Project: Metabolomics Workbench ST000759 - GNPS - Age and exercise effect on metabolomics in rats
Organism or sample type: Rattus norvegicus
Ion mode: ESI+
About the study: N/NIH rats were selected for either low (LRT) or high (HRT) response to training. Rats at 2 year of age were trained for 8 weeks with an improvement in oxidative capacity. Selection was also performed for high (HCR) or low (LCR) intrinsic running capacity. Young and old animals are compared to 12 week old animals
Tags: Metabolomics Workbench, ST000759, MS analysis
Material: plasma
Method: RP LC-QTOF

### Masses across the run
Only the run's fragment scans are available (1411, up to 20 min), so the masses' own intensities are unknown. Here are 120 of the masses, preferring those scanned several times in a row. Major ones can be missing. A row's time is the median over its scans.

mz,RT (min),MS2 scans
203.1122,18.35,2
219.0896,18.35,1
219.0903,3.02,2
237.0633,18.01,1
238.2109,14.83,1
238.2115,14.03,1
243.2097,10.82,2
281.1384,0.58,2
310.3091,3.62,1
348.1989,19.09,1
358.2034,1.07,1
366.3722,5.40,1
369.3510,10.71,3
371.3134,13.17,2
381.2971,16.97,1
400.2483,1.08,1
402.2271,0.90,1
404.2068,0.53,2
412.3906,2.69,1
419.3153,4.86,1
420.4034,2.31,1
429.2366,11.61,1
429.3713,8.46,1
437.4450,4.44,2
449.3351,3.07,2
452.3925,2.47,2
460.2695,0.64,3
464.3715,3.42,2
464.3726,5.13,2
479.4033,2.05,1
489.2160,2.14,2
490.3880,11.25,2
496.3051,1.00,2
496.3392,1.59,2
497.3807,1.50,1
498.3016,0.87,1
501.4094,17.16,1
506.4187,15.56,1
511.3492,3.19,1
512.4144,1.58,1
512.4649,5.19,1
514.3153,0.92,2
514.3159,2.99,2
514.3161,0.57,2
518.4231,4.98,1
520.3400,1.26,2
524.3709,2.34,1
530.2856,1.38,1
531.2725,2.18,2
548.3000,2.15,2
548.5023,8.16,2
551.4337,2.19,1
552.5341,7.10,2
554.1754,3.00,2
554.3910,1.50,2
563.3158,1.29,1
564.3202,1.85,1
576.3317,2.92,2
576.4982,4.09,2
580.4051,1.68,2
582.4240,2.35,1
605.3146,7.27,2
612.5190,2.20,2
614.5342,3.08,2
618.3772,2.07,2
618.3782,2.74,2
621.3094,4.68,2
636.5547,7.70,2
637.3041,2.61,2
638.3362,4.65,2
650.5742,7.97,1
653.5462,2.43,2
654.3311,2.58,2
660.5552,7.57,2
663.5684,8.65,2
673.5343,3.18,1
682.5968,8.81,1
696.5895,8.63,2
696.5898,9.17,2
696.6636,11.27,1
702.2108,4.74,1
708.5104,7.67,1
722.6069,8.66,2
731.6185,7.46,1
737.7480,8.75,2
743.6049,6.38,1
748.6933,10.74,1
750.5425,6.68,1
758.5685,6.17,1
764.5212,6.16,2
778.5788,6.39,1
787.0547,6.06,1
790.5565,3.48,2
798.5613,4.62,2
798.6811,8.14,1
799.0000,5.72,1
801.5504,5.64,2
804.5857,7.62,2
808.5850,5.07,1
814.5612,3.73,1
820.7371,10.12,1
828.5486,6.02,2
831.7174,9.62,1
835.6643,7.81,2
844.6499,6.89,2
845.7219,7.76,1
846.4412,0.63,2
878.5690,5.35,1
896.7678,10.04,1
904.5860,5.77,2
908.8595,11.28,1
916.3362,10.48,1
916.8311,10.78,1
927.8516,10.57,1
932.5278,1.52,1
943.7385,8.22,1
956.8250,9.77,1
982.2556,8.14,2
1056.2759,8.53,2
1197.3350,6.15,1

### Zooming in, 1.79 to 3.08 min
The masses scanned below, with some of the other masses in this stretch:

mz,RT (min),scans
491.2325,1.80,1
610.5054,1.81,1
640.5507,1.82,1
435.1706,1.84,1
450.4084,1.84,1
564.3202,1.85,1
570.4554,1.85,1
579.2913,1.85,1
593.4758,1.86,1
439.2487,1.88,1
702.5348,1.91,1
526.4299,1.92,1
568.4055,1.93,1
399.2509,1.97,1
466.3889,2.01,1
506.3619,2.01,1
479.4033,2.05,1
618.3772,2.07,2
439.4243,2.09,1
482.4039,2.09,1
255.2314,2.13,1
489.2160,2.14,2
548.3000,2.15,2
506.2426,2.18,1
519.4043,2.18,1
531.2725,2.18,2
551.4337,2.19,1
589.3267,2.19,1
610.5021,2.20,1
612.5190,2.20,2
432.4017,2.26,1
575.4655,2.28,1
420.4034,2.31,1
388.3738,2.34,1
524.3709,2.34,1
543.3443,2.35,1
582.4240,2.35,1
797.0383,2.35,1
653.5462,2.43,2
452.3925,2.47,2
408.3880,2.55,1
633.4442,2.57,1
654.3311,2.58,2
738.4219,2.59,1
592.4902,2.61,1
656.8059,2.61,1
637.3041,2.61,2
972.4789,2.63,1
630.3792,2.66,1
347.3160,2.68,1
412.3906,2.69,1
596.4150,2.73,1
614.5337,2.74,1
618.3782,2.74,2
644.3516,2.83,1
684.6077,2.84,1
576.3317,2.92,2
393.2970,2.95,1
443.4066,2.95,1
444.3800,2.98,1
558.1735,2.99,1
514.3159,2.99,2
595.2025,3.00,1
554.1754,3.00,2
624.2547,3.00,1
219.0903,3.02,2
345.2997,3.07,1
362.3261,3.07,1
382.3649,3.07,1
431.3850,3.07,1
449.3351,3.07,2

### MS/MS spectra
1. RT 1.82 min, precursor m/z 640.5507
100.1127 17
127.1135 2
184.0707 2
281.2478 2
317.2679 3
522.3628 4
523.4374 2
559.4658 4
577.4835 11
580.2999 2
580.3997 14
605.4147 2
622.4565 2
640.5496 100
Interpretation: Ion formula probably C38H74NO6+.
Fragment ions: m/z 640.5496 precursor; m/z 577.4835 C36H65O5+; m/z 523.4374 C32H59O5+; m/z 317.2679 C18H37O4+; m/z 281.2478 C18H33O2+; m/z 100.1127 C6H14N+

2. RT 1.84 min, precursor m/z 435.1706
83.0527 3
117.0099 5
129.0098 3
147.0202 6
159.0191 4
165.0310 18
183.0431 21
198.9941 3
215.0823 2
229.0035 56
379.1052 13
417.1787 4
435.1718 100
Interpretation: Likely formula C19H32O7P2 ([M+H]+, ion C19H33O7P2+). Likely class: Benzene and substituted derivatives.
Fragment ions: m/z 435.1718 precursor; m/z 379.1052 C15H25O7P2+ loss of C4H8; m/z 229.0035 C5H11O6P2+; m/z 215.0823 C10H16O3P+; m/z 165.0310 C5H10O4P+; m/z 147.0202 C5H8O3P+
Chance of each structure for C19H32O7P2 [M+H]+: CC(C)(C)c1ccc(OP2OCC(CO)(COP(O)O)CO2)c(C(C)(C)C)c1 (in silico): 0.20; something else: 0.80

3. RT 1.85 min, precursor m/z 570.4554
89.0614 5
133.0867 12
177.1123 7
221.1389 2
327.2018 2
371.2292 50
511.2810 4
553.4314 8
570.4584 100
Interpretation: Likely formula C29H60O9 ([M+NH4]+, ion C29H64NO9+). Likely class: Organooxygen compounds.
Fragment ions: m/z 570.4584 precursor; m/z 553.4314 C29H61O9+ loss of NH3; m/z 371.2292 C16H35O9+; m/z 327.2018 C14H31O8+; m/z 221.1389 C10H21O5+; m/z 177.1123 C8H17O4+; m/z 133.0867 C6H13O3+
Chance of each structure for C29H60O9 [M+NH4]+: CCCCCCCCCCCC(C)OCCOCCOCCOCCOCCOCCOCCOCCO: 0.23; CCCCCCCCCCCCCOCCOCCOCCOCCOCCOCCOCCOCCO: 0.06; CCCCCCC(CCCCCC)OCCOCCOCCOCCOCCOCCOCCOCCO (in silico): 0.03; something else: 0.68

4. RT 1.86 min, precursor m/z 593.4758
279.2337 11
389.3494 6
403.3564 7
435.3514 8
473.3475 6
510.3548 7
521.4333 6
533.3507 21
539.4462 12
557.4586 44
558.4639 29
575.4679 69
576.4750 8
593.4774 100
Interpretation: The ion is C36H65O6+.
Fragment ions: m/z 593.4774 precursor; m/z 576.4750 C36H64O5+•; m/z 575.4679 C36H63O5+ loss of H2O; m/z 558.4639 C36H62O4+•; m/z 557.4586 C36H61O4+ loss of 2 H2O; m/z 539.4462 C36H59O3+ loss of 3 H2O; m/z 521.4333 C36H57O2+; m/z 403.3564 C27H47O2+; m/z 279.2337 C18H31O2+

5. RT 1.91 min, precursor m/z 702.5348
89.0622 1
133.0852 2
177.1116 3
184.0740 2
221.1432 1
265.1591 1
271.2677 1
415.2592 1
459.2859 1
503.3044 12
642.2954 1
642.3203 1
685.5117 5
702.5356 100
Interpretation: Ion formula probably C35H76NO12+.
Fragment ions: m/z 702.5356 precursor; m/z 685.5117 C35H73O12+ loss of NH3; m/z 503.3044 C22H47O12+; m/z 265.1591 C19H21O+; m/z 177.1116 C8H17O4+; m/z 133.0852 C6H13O3+
Chance of each structure for C35H72O12 [M+NH4]+: CCCCCCCCCCCCCOCCOCCOCCOCCOCCOCCOCCOCCOCCOCCOCCO: 0.13; CCCCCCCCCCCC(C)OCCOCCOCCOCCOCCOCCOCCOCCOCCOCCOCCO (in silico): 0.08; something else: 0.79

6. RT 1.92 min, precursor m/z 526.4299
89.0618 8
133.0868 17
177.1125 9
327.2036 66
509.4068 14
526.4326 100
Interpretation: Likely formula C27H56O8 ([M+NH4]+, ion C27H60NO8+). Likely class: Organooxygen compounds.
Fragment ions: m/z 526.4326 precursor; m/z 509.4068 C27H57O8+ loss of NH3; m/z 327.2036 C14H31O8+

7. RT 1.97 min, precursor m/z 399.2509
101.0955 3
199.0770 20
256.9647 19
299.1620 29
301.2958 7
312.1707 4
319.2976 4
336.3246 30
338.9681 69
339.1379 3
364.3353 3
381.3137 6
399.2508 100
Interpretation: Ion formula probably C18H40O7P+.

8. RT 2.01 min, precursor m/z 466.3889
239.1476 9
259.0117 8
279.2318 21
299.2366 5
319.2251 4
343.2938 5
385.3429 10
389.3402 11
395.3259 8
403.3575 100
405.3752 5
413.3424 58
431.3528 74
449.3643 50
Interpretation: The ion is C28H52NO4+.
Fragment ions: m/z 449.3643 C28H49O4+ loss of NH3; m/z 431.3528 C28H47O3+ loss of H2O + NH3; m/z 413.3424 C28H45O2+ loss of 2 H2O + NH3; m/z 405.3752 C27H49O2+ loss of CH3NO2; m/z 403.3575 C27H47O2+ loss of CH5NO2; m/z 389.3402 C26H45O2+ loss of C2H7NO2; m/z 279.2318 C18H31O2+

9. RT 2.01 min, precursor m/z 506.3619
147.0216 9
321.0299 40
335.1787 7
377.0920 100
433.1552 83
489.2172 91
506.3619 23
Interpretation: Ion formula probably C26H53NO6P+. Some main peaks are unassigned, so the spectrum may be mixed.

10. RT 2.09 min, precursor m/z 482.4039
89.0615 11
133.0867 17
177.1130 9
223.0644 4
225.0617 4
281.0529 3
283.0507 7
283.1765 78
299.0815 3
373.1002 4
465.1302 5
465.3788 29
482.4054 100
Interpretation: Likely formula C25H52O7 ([M+NH4]+, ion C25H56NO7+). Likely class: Organooxygen compounds.
Fragment ions: m/z 482.4054 precursor; m/z 465.3788 C25H53O7+ loss of NH3; m/z 283.1765 C12H27O7+
Chance of each structure for C25H52O7 [M+NH4]+: CCCCCCCCCCCCCOCCOCCOCCOCCOCCOCCO: 0.22; CCCCCCCCCCCC(C)OCCOCCOCCOCCOCCOCCO (in silico): 0.10; something else: 0.68

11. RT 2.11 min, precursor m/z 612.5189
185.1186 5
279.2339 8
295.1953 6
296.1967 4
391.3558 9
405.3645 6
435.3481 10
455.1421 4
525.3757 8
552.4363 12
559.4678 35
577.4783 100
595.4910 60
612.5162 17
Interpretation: Ion formula probably C36H70NO6+. This ion alone may not settle the call.

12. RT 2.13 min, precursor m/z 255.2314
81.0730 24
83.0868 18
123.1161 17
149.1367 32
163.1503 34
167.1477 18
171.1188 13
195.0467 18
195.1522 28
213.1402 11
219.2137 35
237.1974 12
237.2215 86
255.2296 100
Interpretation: Precursor loses H2O to 237.2215. By mass alone: 83.0868 C6H11+. No formula scored well. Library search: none.

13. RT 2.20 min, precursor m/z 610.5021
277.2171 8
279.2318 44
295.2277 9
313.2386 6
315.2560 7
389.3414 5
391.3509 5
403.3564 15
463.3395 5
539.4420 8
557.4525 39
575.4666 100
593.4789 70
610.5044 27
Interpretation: Likely formula C36H64O6 ([M+NH4]+, ion C36H68NO6+).
Fragment ions: m/z 610.5044 precursor; m/z 593.4789 C36H65O6+ loss of NH3; m/z 575.4666 C36H63O5+ loss of H2O + NH3; m/z 403.3564 C27H47O2+; m/z 389.3414 C26H45O2+; m/z 313.2386 C18H33O4+; m/z 295.2277 C18H31O3+; m/z 279.2318 C18H31O2+; m/z 277.2171 C18H29O2+

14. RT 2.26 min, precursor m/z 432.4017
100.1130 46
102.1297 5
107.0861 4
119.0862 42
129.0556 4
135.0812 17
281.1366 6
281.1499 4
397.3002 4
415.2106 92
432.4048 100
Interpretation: Ion formula probably C25H54NO4+.
Fragment ions: m/z 432.4048 precursor; m/z 135.0812 C9H11O+; m/z 129.0556 C6H9O3+; m/z 119.0862 C9H11+; m/z 107.0861 C8H11+; m/z 100.1130 C6H14N+

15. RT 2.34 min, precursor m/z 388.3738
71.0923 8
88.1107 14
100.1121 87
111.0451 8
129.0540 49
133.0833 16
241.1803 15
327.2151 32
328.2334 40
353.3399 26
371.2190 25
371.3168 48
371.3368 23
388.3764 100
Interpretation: Precursor loses H2O + NH3 to 353.3399. By mass alone: 111.0451 C6H7O2+, 100.1121 C6H14N+. No formula scored well. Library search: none.

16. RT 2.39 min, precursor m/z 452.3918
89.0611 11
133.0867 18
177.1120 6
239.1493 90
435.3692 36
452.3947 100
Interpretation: Likely formula C24H50O6 ([M+NH4]+, ion C24H54NO6+). Likely class: Organooxygen compounds.
Fragment ions: m/z 452.3947 precursor; m/z 435.3692 C24H51O6+ loss of NH3; m/z 239.1493 C10H23O6+
Chance of each structure for C24H50O6 [M+NH4]+: CCCCCCCCCCCCCCOCCOCCOCCOCCOCCO: 0.43; CCCCCCCCCCCCC(C)OCCOCCOCCOCCOCCO (in silico): 0.05; something else: 0.52

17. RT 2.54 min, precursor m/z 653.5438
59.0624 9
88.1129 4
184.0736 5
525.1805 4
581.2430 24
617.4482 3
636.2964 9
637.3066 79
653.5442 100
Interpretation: The ion is C38H73N2O6+. This ion alone may not settle the call.

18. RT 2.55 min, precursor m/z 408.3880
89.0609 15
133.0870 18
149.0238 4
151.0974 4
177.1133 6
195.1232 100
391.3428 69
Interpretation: By mass alone: 133.0870 C6H13O3+, 89.0609 C4H9O2+. Possible markers: 133.0870 (polyethylene glycol unit), 89.0609 (polyethylene glycol unit). No formula scored well. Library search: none.

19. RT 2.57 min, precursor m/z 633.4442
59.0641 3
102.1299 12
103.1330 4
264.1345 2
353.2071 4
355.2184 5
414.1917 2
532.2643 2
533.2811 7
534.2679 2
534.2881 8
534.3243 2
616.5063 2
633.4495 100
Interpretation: Ion formula probably C36H66KO6+. This ion alone may not settle the call.

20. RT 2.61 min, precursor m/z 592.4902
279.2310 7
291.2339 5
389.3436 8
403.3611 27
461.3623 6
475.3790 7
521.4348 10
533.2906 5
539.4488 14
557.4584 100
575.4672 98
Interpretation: Likely formula C36H62O5 ([M+NH4]+, ion C36H66NO5+).
Fragment ions: m/z 575.4672 C36H63O5+ loss of NH3; m/z 557.4584 C36H61O4+ loss of H2O + NH3; m/z 539.4488 C36H59O3+ loss of 2 H2O + NH3; m/z 521.4348 C36H57O2+; m/z 475.3790 C30H51O4+; m/z 461.3623 C29H49O4+; m/z 389.3436 C26H45O2+; m/z 291.2339 C19H31O2+; m/z 279.2310 C18H31O2+

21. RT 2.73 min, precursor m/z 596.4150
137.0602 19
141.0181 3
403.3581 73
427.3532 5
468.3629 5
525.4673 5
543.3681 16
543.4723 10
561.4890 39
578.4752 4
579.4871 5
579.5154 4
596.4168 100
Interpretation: Likely formula C33H54O8 ([M+NH4]+, ion C33H58NO8+).
Fragment ions: m/z 596.4168 precursor; m/z 543.3681 C33H51O6+ loss of 2 H2O + NH3; m/z 403.3581 C27H47O2+; m/z 141.0181 C6H5O4+; m/z 137.0602 C8H9O2+

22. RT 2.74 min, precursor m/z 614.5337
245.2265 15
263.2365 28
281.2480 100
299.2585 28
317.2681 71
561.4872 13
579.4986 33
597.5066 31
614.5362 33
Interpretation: Likely formula C36H68O6 ([M+NH4]+, ion C36H72NO6+).
Fragment ions: m/z 614.5362 precursor; m/z 597.5066 C36H69O6+ loss of NH3; m/z 579.4986 C36H67O5+ loss of H2O + NH3; m/z 561.4872 C36H65O4+ loss of 2 H2O + NH3; m/z 317.2681 C18H37O4+; m/z 299.2585 C18H35O3+; m/z 281.2480 C18H33O2+; m/z 263.2365 C18H31O+; m/z 245.2265 C18H29+

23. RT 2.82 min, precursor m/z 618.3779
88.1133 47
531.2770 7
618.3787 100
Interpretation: By mass alone: 88.1133 C5H14N+. Ranked ion formulas (unconfirmed): C38H52NO6+ 0.21. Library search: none.

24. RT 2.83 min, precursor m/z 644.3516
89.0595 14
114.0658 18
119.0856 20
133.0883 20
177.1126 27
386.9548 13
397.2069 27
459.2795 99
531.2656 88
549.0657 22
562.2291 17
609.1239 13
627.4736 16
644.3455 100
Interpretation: By mass alone: 119.0856 C9H11+, 114.0658 C4H8N3O+, 89.0595 C4H9O2+. No formula scored well. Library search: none.

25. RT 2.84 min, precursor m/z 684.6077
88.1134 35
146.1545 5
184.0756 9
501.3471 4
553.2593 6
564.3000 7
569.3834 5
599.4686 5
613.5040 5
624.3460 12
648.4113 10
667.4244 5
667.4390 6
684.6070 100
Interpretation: By mass alone: 146.1545 C8H20NO+, 88.1134 C5H14N+. No formula scored well. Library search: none.

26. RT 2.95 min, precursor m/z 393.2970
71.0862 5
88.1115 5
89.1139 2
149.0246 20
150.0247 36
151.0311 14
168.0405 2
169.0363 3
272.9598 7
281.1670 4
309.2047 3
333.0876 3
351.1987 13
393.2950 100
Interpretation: By mass alone: 88.1115 C5H14N+, 71.0862 C5H11+. No formula scored well. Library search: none.

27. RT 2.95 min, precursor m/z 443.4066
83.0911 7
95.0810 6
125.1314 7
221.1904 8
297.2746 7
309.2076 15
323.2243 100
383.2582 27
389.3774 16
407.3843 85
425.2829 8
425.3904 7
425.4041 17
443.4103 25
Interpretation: Precursor loses 3 H2O to 389.3774. No formula scored well. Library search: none.

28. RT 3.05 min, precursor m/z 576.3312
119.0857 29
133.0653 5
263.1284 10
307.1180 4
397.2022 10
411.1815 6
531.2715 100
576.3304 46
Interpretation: By mass alone: 119.0857 C9H11+. Ranked ion formulas (unconfirmed): C35H46NO6+ 0.20. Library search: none.

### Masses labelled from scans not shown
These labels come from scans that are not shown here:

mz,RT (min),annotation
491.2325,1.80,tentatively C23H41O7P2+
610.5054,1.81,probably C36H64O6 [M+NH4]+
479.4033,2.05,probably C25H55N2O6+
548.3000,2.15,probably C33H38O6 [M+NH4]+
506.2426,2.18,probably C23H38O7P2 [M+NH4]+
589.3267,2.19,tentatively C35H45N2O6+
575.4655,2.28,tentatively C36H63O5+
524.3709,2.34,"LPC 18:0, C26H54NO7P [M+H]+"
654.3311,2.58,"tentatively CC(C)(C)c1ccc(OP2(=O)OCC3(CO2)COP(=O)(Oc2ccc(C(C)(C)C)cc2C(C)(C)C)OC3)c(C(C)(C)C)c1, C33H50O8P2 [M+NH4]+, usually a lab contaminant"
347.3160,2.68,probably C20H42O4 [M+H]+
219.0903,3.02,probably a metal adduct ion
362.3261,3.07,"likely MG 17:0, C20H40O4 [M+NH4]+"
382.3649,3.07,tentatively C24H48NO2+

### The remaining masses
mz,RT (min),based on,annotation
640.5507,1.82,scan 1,tentatively C38H74NO6+
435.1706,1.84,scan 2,probably C19H32O7P2 [M+H]+
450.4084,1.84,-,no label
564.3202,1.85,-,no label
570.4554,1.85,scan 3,"probably C29H60O9 [M+NH4]+, in a PEG-type series, so probably a contaminant"
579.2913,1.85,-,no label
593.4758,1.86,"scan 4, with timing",probably [M+H]+ of the molecule that gives 610.5054 (C36H64O6)
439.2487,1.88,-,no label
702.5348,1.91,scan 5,tentatively C35H76NO12+
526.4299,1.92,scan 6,"probably C27H56O8 [M+NH4]+, in a PEG-type series, so probably a contaminant"
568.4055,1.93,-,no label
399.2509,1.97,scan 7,tentatively C18H40O7P+
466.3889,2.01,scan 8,C28H52NO4+
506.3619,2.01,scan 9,tentatively C26H53NO6P+ (the spectrum may be mixed)
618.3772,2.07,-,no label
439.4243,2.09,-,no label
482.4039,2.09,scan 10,"probably C25H52O7 [M+NH4]+, in a PEG-type series, so probably a contaminant"
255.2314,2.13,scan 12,no label
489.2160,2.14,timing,probably [M+H]+ of the molecule that gives 506.2426 (C23H38O7P2)
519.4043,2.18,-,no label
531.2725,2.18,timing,probably [M+H]+ of the molecule that gives 548.3000 (C33H38O6)
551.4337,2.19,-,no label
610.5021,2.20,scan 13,probably C36H64O6 [M+NH4]+
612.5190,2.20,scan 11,tentatively C36H70NO6+
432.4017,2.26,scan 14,tentatively C25H54NO4+
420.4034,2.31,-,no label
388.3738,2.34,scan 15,no label
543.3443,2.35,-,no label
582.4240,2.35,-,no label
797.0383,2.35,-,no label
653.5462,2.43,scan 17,probably C38H73N2O6+
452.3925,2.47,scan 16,probably C24H50O6 [M+NH4]+
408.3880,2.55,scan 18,no label
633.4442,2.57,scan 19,tentatively C36H66KO6+
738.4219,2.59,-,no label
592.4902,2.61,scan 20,probably C36H62O5 [M+NH4]+
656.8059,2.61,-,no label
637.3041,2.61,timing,"probably [M+H]+ of the molecule that gives 654.3311 (C33H50O8P2), usually a lab contaminant"
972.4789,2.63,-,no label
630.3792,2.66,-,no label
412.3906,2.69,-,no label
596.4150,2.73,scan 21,probably C33H54O8 [M+NH4]+
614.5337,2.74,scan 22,probably C36H68O6 [M+NH4]+
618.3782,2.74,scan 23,no label
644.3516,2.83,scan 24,no label
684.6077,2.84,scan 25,no label
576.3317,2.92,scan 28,no label
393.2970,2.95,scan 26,no label
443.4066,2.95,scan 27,no label
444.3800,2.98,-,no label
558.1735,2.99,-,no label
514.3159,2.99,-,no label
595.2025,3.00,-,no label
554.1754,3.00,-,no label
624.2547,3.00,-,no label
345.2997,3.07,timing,probably [M+H]+ of the molecule that gives 362.3261 (likely MG 17:0)
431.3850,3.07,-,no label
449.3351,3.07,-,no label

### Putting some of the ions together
- At 1.81 min, 2 masses probably come from one molecule, C36H64O6: 610.5054 [M+NH4]+ and 593.4758 [M+H]+.
- At 2.15 min, 2 masses probably come from one molecule, C33H38O6: 548.3000 [M+NH4]+ and 531.2725 [M+H]+.
- At 2.18 min, 2 masses probably come from one molecule, C23H38O7P2: 506.2426 [M+NH4]+ and 489.2160 [M+H]+.
- At 2.58 min, 2 masses probably come from one molecule, tentatively CC(C)(C)c1ccc(OP2(=O)OCC3(CO2)COP(=O)(Oc2ccc(C(C)(C)C)cc2C(C)(C)C)OC3)c(C(C)(C)C)c1 (C33H50O8P2), usually a lab contaminant: 654.3311 [M+NH4]+ and 637.3041 [M+H]+.
- At 3.07 min, 2 masses probably come from one molecule, likely MG 17:0 (C20H40O4): 362.3261 [M+NH4]+ and 345.2997 [M+H]+.